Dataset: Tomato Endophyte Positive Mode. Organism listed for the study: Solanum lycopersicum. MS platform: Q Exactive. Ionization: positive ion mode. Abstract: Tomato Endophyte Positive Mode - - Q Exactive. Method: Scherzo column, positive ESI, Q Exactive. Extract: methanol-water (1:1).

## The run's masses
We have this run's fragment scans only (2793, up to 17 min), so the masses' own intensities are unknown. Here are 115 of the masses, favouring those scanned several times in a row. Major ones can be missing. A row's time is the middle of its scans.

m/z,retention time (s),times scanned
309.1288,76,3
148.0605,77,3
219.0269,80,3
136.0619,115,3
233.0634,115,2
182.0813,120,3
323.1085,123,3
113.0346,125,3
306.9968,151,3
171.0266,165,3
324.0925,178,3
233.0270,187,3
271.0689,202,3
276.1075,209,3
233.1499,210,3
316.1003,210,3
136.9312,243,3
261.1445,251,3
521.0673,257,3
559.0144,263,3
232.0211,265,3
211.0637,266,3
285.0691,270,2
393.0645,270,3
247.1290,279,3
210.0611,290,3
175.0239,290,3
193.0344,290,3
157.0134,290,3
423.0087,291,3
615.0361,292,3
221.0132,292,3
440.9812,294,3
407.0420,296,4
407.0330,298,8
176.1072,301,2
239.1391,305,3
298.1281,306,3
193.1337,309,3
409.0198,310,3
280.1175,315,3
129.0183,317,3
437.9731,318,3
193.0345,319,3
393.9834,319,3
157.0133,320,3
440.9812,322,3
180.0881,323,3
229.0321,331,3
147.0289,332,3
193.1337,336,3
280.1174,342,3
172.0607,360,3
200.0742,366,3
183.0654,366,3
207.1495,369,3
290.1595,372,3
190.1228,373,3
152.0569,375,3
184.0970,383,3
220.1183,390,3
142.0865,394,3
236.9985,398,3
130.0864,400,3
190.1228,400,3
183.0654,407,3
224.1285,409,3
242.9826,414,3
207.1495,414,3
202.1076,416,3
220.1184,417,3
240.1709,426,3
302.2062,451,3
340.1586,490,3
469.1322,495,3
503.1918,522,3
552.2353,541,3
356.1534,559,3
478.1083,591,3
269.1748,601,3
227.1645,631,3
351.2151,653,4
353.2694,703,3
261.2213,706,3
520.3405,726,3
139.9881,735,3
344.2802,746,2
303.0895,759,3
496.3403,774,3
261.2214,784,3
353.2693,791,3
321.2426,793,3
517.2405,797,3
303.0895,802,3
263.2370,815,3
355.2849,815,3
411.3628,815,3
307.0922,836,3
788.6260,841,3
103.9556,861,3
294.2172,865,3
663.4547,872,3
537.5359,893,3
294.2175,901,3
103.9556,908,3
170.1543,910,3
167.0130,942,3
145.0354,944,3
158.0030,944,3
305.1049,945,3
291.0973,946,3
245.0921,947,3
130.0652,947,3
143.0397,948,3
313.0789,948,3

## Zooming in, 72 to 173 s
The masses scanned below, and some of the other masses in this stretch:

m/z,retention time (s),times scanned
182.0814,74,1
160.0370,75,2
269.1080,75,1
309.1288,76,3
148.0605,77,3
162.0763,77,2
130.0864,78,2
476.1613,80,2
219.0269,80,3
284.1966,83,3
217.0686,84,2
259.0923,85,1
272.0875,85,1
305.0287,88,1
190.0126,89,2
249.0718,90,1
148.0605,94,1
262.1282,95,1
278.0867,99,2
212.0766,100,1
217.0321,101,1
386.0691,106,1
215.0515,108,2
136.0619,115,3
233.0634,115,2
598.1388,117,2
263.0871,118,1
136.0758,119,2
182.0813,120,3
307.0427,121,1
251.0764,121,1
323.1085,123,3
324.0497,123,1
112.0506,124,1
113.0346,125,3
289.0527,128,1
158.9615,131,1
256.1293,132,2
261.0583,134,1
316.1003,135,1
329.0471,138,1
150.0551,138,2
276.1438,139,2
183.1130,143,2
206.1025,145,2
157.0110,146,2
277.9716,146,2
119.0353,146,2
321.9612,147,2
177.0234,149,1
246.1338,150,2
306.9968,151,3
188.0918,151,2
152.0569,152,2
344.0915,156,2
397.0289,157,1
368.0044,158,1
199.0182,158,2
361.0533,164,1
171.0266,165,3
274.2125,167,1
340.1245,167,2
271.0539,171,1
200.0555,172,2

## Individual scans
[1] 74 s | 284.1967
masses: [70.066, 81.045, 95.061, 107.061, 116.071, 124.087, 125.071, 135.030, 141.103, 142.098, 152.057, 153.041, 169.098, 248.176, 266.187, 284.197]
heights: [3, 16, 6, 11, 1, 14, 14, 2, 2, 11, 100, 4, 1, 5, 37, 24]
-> Ion C14H26N3O3+, likely [M+H]+ of C14H25N3O3; structure open. A better scan would help confirm this. Confidence 0.86.
Peak assignments:
  81.045 C4H5N2+
  95.061 C5H7N2+
  107.061 C6H7N2+
  124.087 C6H10N3+
  125.071 C6H9N2O+
  142.098 C6H12N3O+
  248.176 C14H22N3O+ (2 H2O lost)
  266.187 C14H24N3O2+ (H2O lost)
  284.197 C14H26N3O3+ precursor

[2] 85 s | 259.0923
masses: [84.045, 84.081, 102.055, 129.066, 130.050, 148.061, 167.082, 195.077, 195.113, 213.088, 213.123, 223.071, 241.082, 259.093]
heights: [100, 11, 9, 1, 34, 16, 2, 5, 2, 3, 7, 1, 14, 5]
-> Tentatively Glu-glu, NC(CCC(=O)O)C(=O)NC(CCC(=O)O)C(=O)O or a related isomer (C10H16N2O7, [M+H-H2O]+). Confidence 0.52.
Peak assignments:
  84.045 C4H6NO+
  84.081 C5H10N+
  102.055 C4H8NO2+
  130.050 C5H8NO3+
  148.061 C5H10NO4+
  195.077 C9H11N2O3+ (CH2O2 + H2O lost)
  241.082 C10H13N2O5+ (H2O lost)
  259.093 C10H15N2O6+ precursor
Structure candidates, most likely first:
  Glu-glu, NC(CCC(=O)O)C(=O)NC(CCC(=O)O)C(=O)O as [M+H-H2O]+ (33%)
  PyroGlu-Glu, O=C(O)CCC(NC(=O)C1CCC(=O)N1)C(=O)O as [M+H]+ (17%)
  .gamma.-Glutamyl-L-glutamic Acid, NC(CCC(=O)NC(CCC(=O)O)C(=O)O)C(=O)O as [M+H-H2O]+ (8%)
  none of these (42%)

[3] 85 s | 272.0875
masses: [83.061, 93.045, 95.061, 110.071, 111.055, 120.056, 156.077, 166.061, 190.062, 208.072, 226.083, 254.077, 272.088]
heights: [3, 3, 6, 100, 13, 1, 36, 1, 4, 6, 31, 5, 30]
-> Tentatively O=C(CC(O)C(=O)O)NC(Cc1cnc[nH]1)C(=O)O or a related isomer (C10H13N3O6, [M+H]+). Confidence 0.53. Class: Carboxylic acids and derivatives.
Peak assignments:
  95.061 C5H7N2+
  110.071 C5H8N3+
  111.055 C5H7N2O+
  156.077 C6H10N3O2+
  208.072 C9H10N3O3+ (CH2O2 + H2O lost)
  226.083 C9H12N3O4+ (CH2O2 lost)
  254.077 C10H12N3O5+ (H2O lost)
  272.088 C10H14N3O6+ precursor
Structure candidates for C10H13N3O6 [M+H]+, most likely first:
  O=C(CC(O)C(=O)O)NC(Cc1cnc[nH]1)C(=O)O (36%)
  O=C(O)CC(O)C(=O)NC(Cc1cnc[nH]1)C(=O)O (in silico) (10%)
  none of these (54%)

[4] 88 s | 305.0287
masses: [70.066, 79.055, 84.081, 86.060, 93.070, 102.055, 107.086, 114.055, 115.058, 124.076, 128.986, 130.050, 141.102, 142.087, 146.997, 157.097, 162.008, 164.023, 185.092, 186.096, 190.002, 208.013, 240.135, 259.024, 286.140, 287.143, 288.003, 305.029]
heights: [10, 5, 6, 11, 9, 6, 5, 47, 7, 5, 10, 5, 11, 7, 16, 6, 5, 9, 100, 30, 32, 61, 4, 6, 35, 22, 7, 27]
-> Low-mass fragments fit 114.055 C5H8NO2+, 102.055 C4H8NO2+, 93.070 C7H9+, 86.060 C4H8NO+, 84.081 C5H10N+, 79.055 C6H7+, 70.066 C4H8N+.

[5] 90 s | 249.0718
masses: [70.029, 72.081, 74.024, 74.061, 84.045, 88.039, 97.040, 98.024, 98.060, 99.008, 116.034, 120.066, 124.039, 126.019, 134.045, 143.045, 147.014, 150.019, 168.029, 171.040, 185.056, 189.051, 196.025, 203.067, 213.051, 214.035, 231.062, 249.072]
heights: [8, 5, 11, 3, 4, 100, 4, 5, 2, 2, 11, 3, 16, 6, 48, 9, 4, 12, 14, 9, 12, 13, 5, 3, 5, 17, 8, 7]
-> Tentatively Aspartyl-Aspartate, NC(CC(=O)O)C(=O)NC(CC(=O)O)C(=O)O or a related isomer (C8H12N2O7, [M+H]+). Confidence 0.59. Class: Carboxylic acids and derivatives.
Peak assignments:
  70.029 C3H4NO+
  72.081 C4H10N+
  74.024 C2H4NO2+
  88.039 C3H6NO2+
  97.040 C4H5N2O+
  98.024 C4H4NO2+
  116.034 C4H6NO3+
  124.039 C6H6NO2+
  126.019 C5H4NO3+
  134.045 C4H8NO4+
  143.045 C5H7N2O3+
  150.019 C7H4NO3+
  168.029 C7H6NO4+
  171.040 C6H7N2O4+ (C2H6O3 lost)
  185.056 C7H9N2O4+ (CH2O2 + H2O lost)
  189.051 C6H9N2O5+ (C2H4O2 lost)
  196.025 C8H6NO5+ (2 H2O + NH3 lost)
  213.051 C8H9N2O5+ (2 H2O lost)
  214.035 C8H8NO6+ (H2O + NH3 lost)
  231.062 C8H11N2O6+ (H2O lost)
  249.072 C8H13N2O7+ precursor

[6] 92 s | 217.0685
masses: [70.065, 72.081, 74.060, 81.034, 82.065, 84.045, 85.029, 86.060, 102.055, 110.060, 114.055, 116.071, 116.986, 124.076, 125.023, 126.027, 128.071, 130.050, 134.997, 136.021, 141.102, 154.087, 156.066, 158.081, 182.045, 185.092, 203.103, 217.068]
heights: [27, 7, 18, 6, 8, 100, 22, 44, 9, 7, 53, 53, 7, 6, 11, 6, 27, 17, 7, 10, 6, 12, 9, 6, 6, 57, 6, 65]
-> Low-mass fragments fit 124.076 C7H10NO+, 114.055 C5H8NO2+, 110.060 C6H8NO+, 86.060 C4H8NO+, 84.045 C4H6NO+, 82.065 C5H8N+, 81.034 C5H5O+, 74.060 C3H8NO+, 70.065 C4H8N+. Often a marker: 84.045 (glutamate or glutamine fragment), 70.065 (proline immonium); isomers are possible.

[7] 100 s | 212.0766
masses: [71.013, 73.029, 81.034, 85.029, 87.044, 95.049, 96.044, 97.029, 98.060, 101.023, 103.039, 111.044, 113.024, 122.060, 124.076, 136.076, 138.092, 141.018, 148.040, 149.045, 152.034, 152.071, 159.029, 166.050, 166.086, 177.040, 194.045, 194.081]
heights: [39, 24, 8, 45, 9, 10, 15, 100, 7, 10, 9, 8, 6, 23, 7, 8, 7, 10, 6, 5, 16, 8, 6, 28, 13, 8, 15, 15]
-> Tentative composition C6H14NO7+. Confidence 0.76.
Peak assignments:
  71.013 C3H3O2+
  73.029 C3H5O2+
  81.034 C5H5O+
  85.029 C4H5O2+
  87.044 C4H7O2+
  97.029 C5H5O2+
  101.023 C4H5O3+
  103.039 C4H7O3+
  113.024 C5H5O3+
  141.018 C6H5O4+
  149.045 C5H9O5+ (CH5NO2 lost)
  159.029 C6H7O5+ (2 H2O + NH3 lost)
  177.040 C6H9O6+ (H2O + NH3 lost)

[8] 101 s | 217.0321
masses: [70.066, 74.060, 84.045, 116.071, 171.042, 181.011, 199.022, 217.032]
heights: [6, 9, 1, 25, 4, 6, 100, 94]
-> Tentatively 2,3,4,5-tetrahydroxy-6-oxohexanoic acid, O=CC(O)C(O)C(O)C(O)C(=O)O or a related isomer (C6H10O7, [M+Na]+). Confidence 0.60.
Peak assignments:
  199.022 C6H8NaO6+ (H2O lost)
  217.032 C6H10NaO7+ precursor

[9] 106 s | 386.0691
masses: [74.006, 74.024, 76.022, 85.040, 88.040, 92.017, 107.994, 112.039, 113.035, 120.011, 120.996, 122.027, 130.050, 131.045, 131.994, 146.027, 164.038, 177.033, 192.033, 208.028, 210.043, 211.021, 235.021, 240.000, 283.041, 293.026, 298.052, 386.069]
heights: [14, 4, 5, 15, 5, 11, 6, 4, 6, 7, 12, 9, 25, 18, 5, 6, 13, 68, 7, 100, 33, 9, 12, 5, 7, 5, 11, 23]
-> Formula candidates: C11H20N3O8S2+, score 0.16. Low-mass fragments fit 130.050 C5H8NO3+, 113.035 C4H5N2O2+, 88.040 C3H6NO2+, 85.040 C3H5N2O+.

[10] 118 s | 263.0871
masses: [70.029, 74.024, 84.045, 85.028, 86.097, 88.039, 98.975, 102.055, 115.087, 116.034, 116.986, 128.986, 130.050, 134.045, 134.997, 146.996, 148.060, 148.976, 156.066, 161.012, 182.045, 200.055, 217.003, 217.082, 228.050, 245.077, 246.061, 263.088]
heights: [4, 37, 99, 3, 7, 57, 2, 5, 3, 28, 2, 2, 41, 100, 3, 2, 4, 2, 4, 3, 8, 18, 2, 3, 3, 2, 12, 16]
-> [M+H]+ of C9H14N2O7; best candidate, uncertain: Glutamylaspartate, NC(CCC(=O)NC(CC(=O)O)C(=O)O)C(=O)O. Confidence 0.67. Class: Carboxylic acids and derivatives.
Peak assignments:
  74.024 C2H4NO2+
  84.045 C4H6NO+
  86.097 C5H12N+
  88.039 C3H6NO2+
  102.055 C4H8NO2+
  116.034 C4H6NO3+
  130.050 C5H8NO3+
  134.045 C4H8NO4+
  148.060 C5H10NO4+
  156.066 C7H10NO3+
  182.045 C8H8NO4+
  200.055 C8H10NO5+ (CH5NO2 lost)
  246.061 C9H12NO7+ (NH3 lost)
  263.088 C9H15N2O7+ precursor
Structure candidates for C9H14N2O7 [M+H]+, most likely first:
  Glutamylaspartate, NC(CCC(=O)NC(CC(=O)O)C(=O)O)C(=O)O (67%)
  none of these (33%)

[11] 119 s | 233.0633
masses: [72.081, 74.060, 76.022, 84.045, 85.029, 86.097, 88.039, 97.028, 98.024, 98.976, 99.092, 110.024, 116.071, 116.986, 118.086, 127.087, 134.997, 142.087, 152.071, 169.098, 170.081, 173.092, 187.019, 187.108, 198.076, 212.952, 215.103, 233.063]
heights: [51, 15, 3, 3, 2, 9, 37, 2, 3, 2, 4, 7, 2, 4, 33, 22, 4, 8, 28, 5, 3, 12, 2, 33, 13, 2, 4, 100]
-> Low-mass fragments fit 110.024 C5H4NO2+, 98.024 C4H4NO2+, 88.039 C3H6NO2+, 84.045 C4H6NO+, 74.060 C3H8NO+.

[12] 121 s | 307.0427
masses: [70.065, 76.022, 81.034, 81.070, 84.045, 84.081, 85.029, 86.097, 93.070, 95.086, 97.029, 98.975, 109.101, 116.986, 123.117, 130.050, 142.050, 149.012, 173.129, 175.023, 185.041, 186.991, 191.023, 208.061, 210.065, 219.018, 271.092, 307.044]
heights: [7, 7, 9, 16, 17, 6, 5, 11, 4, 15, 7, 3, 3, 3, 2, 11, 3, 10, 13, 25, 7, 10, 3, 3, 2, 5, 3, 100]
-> Low-mass fragments fit 142.050 C6H8NO3+, 130.050 C5H8NO3+, 97.029 C5H5O2+, 95.086 C7H11+, 93.070 C7H9+, 86.097 C5H12N+, 85.029 C4H5O2+, 84.081 C5H10N+, 84.045 C4H6NO+, 81.070 C6H9+, 81.034 C5H5O+, 70.065 C4H8N+. Often a marker: 86.097 (leucine or isoleucine immonium), 84.081 (lysine or pipecolate immonium), 84.045 (glutamate or glutamine fragment); isomers are possible.

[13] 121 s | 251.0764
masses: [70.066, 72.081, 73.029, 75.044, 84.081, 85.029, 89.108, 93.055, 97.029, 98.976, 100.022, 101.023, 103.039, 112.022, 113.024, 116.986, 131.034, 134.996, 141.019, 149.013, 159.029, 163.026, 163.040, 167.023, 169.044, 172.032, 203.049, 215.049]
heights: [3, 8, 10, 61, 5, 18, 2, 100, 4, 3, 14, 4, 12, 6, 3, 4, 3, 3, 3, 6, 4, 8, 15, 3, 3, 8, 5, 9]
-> Tentative composition C9H15O8+. Confidence 0.72.
Peak assignments:
  73.029 C3H5O2+
  75.044 C3H7O2+
  85.029 C4H5O2+
  93.055 C3H9O3+
  97.029 C5H5O2+
  103.039 C4H7O3+
  159.029 C6H7O5+ (C3H8O3 lost)
Structure candidates for C9H14O8 [M+H]+, most likely first:
  O=C1OC(C(O)CO)C(O)=C1OCC(O)CO (6%)
  O=C1OC(C(O)CO)C(OCC(O)CO)=C1O (5%)
  none of these (89%)

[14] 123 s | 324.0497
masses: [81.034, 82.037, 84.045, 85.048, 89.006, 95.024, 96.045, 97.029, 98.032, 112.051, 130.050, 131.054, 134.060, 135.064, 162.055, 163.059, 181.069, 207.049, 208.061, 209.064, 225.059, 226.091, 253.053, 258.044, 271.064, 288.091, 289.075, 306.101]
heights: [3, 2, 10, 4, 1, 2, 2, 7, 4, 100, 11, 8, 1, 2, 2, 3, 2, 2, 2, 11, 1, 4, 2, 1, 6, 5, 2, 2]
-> Ion C9H14N3O8S+, likely [M+H]+ of C9H13N3O8S; structure open. Confidence 0.71.
Peak assignments:
  84.045 C4H6NO+
  97.029 C5H5O2+
  112.051 C4H6N3O+
  130.050 C5H8NO3+
  131.054 C6H11OS+
Structure candidates for C9H13N3O8S [M+H]+, most likely first:
  Nc1ccn(C2OC(COS(=O)(=O)O)C(O)C2O)c(=O)n1 (39%)
  none of these (61%)

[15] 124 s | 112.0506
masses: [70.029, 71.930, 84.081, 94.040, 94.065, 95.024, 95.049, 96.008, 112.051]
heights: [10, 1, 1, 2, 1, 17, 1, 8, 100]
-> [M+H]+ of C4H5N3O, probably Cytosine, N=c1ccnc(O)[nH]1. Confidence 0.72. Class: Diazines.
Peak assignments:
  70.029 C3H4NO+ (CH2N2 lost)
  94.040 C4H4N3+ (H2O lost)
  95.024 C4H3N2O+ (NH3 lost)
  112.051 C4H6N3O+ precursor
Structure candidates for C4H5N3O [M+H]+, most likely first:
  Cytosine, N=c1ccnc(O)[nH]1 (72%)
  Isocytosine, Nc1nc(=O)cc[nH]1 (4%)
  none of these (24%)

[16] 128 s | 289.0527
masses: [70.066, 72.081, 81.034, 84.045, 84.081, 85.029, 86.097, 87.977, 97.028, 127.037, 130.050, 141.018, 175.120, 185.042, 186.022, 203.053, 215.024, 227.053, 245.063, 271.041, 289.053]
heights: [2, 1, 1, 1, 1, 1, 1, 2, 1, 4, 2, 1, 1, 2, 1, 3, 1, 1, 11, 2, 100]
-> Losses from the precursor: CO2 to 245.063, C3H2O3 to 203.053. Low-mass fragments fit 130.050 C5H8NO3+, 97.028 C5H5O2+, 86.097 C5H12N+, 85.029 C4H5O2+, 84.081 C5H10N+, 84.045 C4H6NO+, 72.081 C4H10N+, 70.066 C4H8N+. Often a marker: 70.066 (proline immonium); isomers are possible.

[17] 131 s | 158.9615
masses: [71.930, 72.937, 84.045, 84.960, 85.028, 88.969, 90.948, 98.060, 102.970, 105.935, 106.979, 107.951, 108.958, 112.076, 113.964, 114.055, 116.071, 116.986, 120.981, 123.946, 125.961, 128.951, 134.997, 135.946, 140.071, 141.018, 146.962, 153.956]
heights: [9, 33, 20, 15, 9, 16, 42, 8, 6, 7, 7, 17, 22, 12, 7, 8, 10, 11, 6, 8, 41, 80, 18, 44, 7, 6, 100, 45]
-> Reads as salt cluster ion. Confidence 0.80.

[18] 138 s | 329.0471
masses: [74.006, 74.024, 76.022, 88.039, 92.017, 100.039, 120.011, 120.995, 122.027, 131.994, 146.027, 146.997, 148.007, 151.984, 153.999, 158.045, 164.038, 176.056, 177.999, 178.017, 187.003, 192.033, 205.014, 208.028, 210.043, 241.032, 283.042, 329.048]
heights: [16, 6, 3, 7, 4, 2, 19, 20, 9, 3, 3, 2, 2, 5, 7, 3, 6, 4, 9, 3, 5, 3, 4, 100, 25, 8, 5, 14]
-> Ion C9H17N2O7S2+, likely [M+H]+ of C9H16N2O7S2; structure open. Confidence 1.00.
Peak assignments:
  74.006 C2H4NS+
  74.024 C2H4NO2+
  88.039 C3H6NO2+
  92.017 C2H6NOS+
  120.011 C3H6NO2S+
  120.995 C3H5O3S+
  122.027 C3H8NO2S+
  164.038 C5H10NO3S+
  187.003 C2H7N2O6S+
  208.028 C6H10NO5S+
  210.043 C6H12NO5S+
  241.032 C6H13N2O4S2+ (C3H4O3 lost)
  283.042 C8H15N2O5S2+ (CH2O2 lost)
  329.048 C9H17N2O7S2+ precursor
Structure candidates for C9H16N2O7S2 [M+H]+, most likely first:
  NC(CSSCC(NC(=O)C(O)CO)C(=O)O)C(=O)O (19%)
  NC(CSSCC(N)C(=O)OCC(O)C(=O)O)C(=O)O (in silico) (5%)
  none of these (76%)

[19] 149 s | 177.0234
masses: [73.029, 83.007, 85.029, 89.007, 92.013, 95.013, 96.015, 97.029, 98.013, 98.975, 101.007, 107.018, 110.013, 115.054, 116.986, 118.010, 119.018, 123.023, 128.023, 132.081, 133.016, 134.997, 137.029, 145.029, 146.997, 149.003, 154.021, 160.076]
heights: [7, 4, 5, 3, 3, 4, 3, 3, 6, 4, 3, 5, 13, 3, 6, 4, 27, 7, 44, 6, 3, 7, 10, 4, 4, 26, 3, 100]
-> Low-mass fragments fit 73.029 C3H5O2+.

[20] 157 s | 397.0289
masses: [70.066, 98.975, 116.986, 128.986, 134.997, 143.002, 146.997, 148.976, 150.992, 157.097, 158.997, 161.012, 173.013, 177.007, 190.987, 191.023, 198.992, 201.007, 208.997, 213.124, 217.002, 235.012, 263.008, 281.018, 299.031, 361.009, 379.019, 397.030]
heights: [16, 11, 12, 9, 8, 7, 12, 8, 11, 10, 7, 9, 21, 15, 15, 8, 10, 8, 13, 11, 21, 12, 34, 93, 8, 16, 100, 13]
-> Losses from the precursor: H2O to 379.019, 2 H2O to 361.009. Low-mass fragments fit 157.097 C7H13N2O2+, 70.066 C4H8N+. Often a marker: 70.066 (proline immonium); isomers are possible.

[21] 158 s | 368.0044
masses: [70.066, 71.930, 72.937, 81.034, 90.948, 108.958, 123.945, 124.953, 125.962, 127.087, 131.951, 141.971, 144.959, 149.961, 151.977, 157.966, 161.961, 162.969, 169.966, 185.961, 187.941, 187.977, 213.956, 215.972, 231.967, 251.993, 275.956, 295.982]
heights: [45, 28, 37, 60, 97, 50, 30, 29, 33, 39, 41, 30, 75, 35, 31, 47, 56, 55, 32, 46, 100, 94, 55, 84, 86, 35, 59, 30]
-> Reads as inorganic or metal-containing ion. Confidence 0.65.

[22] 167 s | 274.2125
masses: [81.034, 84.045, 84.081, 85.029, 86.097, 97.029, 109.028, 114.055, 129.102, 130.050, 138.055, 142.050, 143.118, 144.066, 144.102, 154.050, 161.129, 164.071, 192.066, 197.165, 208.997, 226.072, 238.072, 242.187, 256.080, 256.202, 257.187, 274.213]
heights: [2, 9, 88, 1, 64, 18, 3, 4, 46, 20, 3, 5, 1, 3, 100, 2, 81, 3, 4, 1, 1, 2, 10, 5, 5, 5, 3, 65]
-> Level 3: related to the [M+H]+ ion of H-Lys-Leu-OH, CC(C)CC(NC(=O)C(N)CCCCN)C(=O)O, with +CH2 (+14.0157 Da). Formula C13H27N3O3, [M+H]+. Treat the relationship as a lead only.
Peak assignments:
  84.045 C4H6NO+
  84.081 C5H10N+
  86.097 C5H12N+
  129.102 C6H13N2O+
  130.050 C5H8NO3+
  143.118 C7H15N2O+
  144.066 C6H10NO3+
  144.102 C7H14NO2+
  161.129 C7H17N2O2+
  197.165 C11H21N2O+ (C2H7NO2 lost)
  242.187 C12H24N3O2+ (CH4O lost)
  256.202 C13H26N3O2+ (H2O lost)
  257.187 C13H25N2O3+ (NH3 lost)
  274.213 C13H28N3O3+ precursor

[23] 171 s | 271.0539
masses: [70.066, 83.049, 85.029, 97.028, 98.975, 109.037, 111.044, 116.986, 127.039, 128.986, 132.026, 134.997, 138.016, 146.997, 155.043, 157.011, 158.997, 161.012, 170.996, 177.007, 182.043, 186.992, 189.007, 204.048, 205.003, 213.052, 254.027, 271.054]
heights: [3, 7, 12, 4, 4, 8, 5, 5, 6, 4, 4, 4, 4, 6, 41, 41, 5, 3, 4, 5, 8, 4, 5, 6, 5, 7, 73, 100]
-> Ion C8H12N2NaO7+, likely [M+Na]+ of C8H12N2O7; structure open. Confidence 0.95. Class: Carboxylic acids and derivatives.
Peak assignments:
  70.066 C4H8N+
  83.049 C5H7O+
  85.029 C4H5O2+
  97.028 C5H5O2+
  109.037 C3H6N2NaO+
  111.044 C6H7O2+
  127.039 C6H7O3+
  138.016 C4H5NNaO3+
  155.043 C4H8N2NaO3+
  157.011 C4H6NaO5+
  182.043 C6H9NNaO4+ (C2H3NO3 lost)
  204.048 C5H11NNaO6+ (C3HNO lost)
  254.027 C8H9NNaO7+ (NH3 lost)
  271.054 C8H12N2NaO7+ precursor
Structure candidates for C8H12N2O7 [M+Na]+, most likely first:
  NC(=O)CC(NC(=O)COCC(=O)O)C(=O)O (in silico) (8%)
  NC(=O)CC(NC(=O)C(O)CC(=O)O)C(=O)O (in silico) (5%)
  none of these (87%)

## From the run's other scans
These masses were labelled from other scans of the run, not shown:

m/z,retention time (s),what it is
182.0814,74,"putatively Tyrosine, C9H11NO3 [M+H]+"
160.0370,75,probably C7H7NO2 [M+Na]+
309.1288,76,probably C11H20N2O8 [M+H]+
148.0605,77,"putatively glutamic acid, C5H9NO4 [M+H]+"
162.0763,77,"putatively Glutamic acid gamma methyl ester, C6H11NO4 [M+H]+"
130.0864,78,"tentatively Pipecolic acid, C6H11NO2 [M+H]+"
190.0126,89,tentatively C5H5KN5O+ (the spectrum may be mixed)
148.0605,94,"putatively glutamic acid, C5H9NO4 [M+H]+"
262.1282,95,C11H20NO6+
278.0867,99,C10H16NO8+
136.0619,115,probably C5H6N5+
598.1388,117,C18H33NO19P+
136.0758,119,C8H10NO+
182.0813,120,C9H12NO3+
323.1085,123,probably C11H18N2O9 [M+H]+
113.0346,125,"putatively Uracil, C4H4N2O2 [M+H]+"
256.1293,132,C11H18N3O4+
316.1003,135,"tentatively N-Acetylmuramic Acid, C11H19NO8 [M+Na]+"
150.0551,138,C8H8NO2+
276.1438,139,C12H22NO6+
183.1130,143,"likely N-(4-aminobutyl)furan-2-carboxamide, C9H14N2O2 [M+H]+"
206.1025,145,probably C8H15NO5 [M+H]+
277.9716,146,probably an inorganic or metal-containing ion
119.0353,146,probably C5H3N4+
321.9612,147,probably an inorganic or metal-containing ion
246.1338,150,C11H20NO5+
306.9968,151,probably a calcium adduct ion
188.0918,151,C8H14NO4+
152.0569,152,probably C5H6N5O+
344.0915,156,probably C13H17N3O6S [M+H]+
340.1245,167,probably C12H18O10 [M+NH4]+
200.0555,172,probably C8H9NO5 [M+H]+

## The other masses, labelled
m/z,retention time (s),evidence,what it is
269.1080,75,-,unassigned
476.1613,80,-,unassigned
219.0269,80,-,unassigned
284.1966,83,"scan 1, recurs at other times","probably C14H25N3O3 [M+H]+ (perhaps background, or a peak's tail)"
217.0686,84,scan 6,unassigned
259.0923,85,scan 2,"tentatively Glu-glu or an isomer, C10H16N2O7 [M+H-H2O]+"
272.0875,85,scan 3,"tentatively O=C(CC(O)C(=O)O)NC(Cc1cnc[nH]1)C(=O)O or an isomer, C10H13N3O6 [M+H]+"
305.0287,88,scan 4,unassigned
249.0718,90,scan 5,"tentatively Aspartyl-Aspartate or an isomer, C8H12N2O7 [M+H]+"
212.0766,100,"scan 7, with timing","probably [M+NH4]+ of the molecule that gives 217.0321 (tentatively 2,3,4,5-tetrahydroxy-6-oxohexanoic acid or an isomer)"
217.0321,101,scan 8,"tentatively 2,3,4,5-tetrahydroxy-6-oxohexanoic acid or an isomer, C6H10O7 [M+Na]+"
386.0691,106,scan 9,unassigned
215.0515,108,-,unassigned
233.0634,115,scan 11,unassigned
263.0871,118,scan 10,"tentatively Glutamylaspartate, C9H14N2O7 [M+H]+"
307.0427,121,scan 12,unassigned
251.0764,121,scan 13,tentatively C9H15O8+
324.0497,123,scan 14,probably C9H13N3O8S [M+H]+
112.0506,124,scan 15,"likely Cytosine, C4H5N3O [M+H]+"
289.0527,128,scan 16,unassigned
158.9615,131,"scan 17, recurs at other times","probably a salt cluster ion (perhaps background, or a peak's tail)"
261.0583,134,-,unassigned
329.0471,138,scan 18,probably C9H16N2O7S2 [M+H]+
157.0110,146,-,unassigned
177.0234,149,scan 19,unassigned
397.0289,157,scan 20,unassigned
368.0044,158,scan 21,probably an inorganic or metal-containing ion
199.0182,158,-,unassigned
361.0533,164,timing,probably [M+K]+ of the molecule that gives 340.1245 (C12H18O10)
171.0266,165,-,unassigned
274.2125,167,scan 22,probably C13H27N3O3 [M+H]+
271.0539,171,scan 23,probably C8H12N2O7 [M+Na]+

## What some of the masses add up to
- At 101 s, 2 masses probably come from one molecule, tentatively 2,3,4,5-tetrahydroxy-6-oxohexanoic acid or an isomer (C6H10O7): 217.0321 [M+Na]+ and 212.0766 [M+NH4]+.
- At 167 s, 2 masses probably come from one molecule, C12H18O10: 340.1245 [M+NH4]+ and 361.0533 [M+K]+.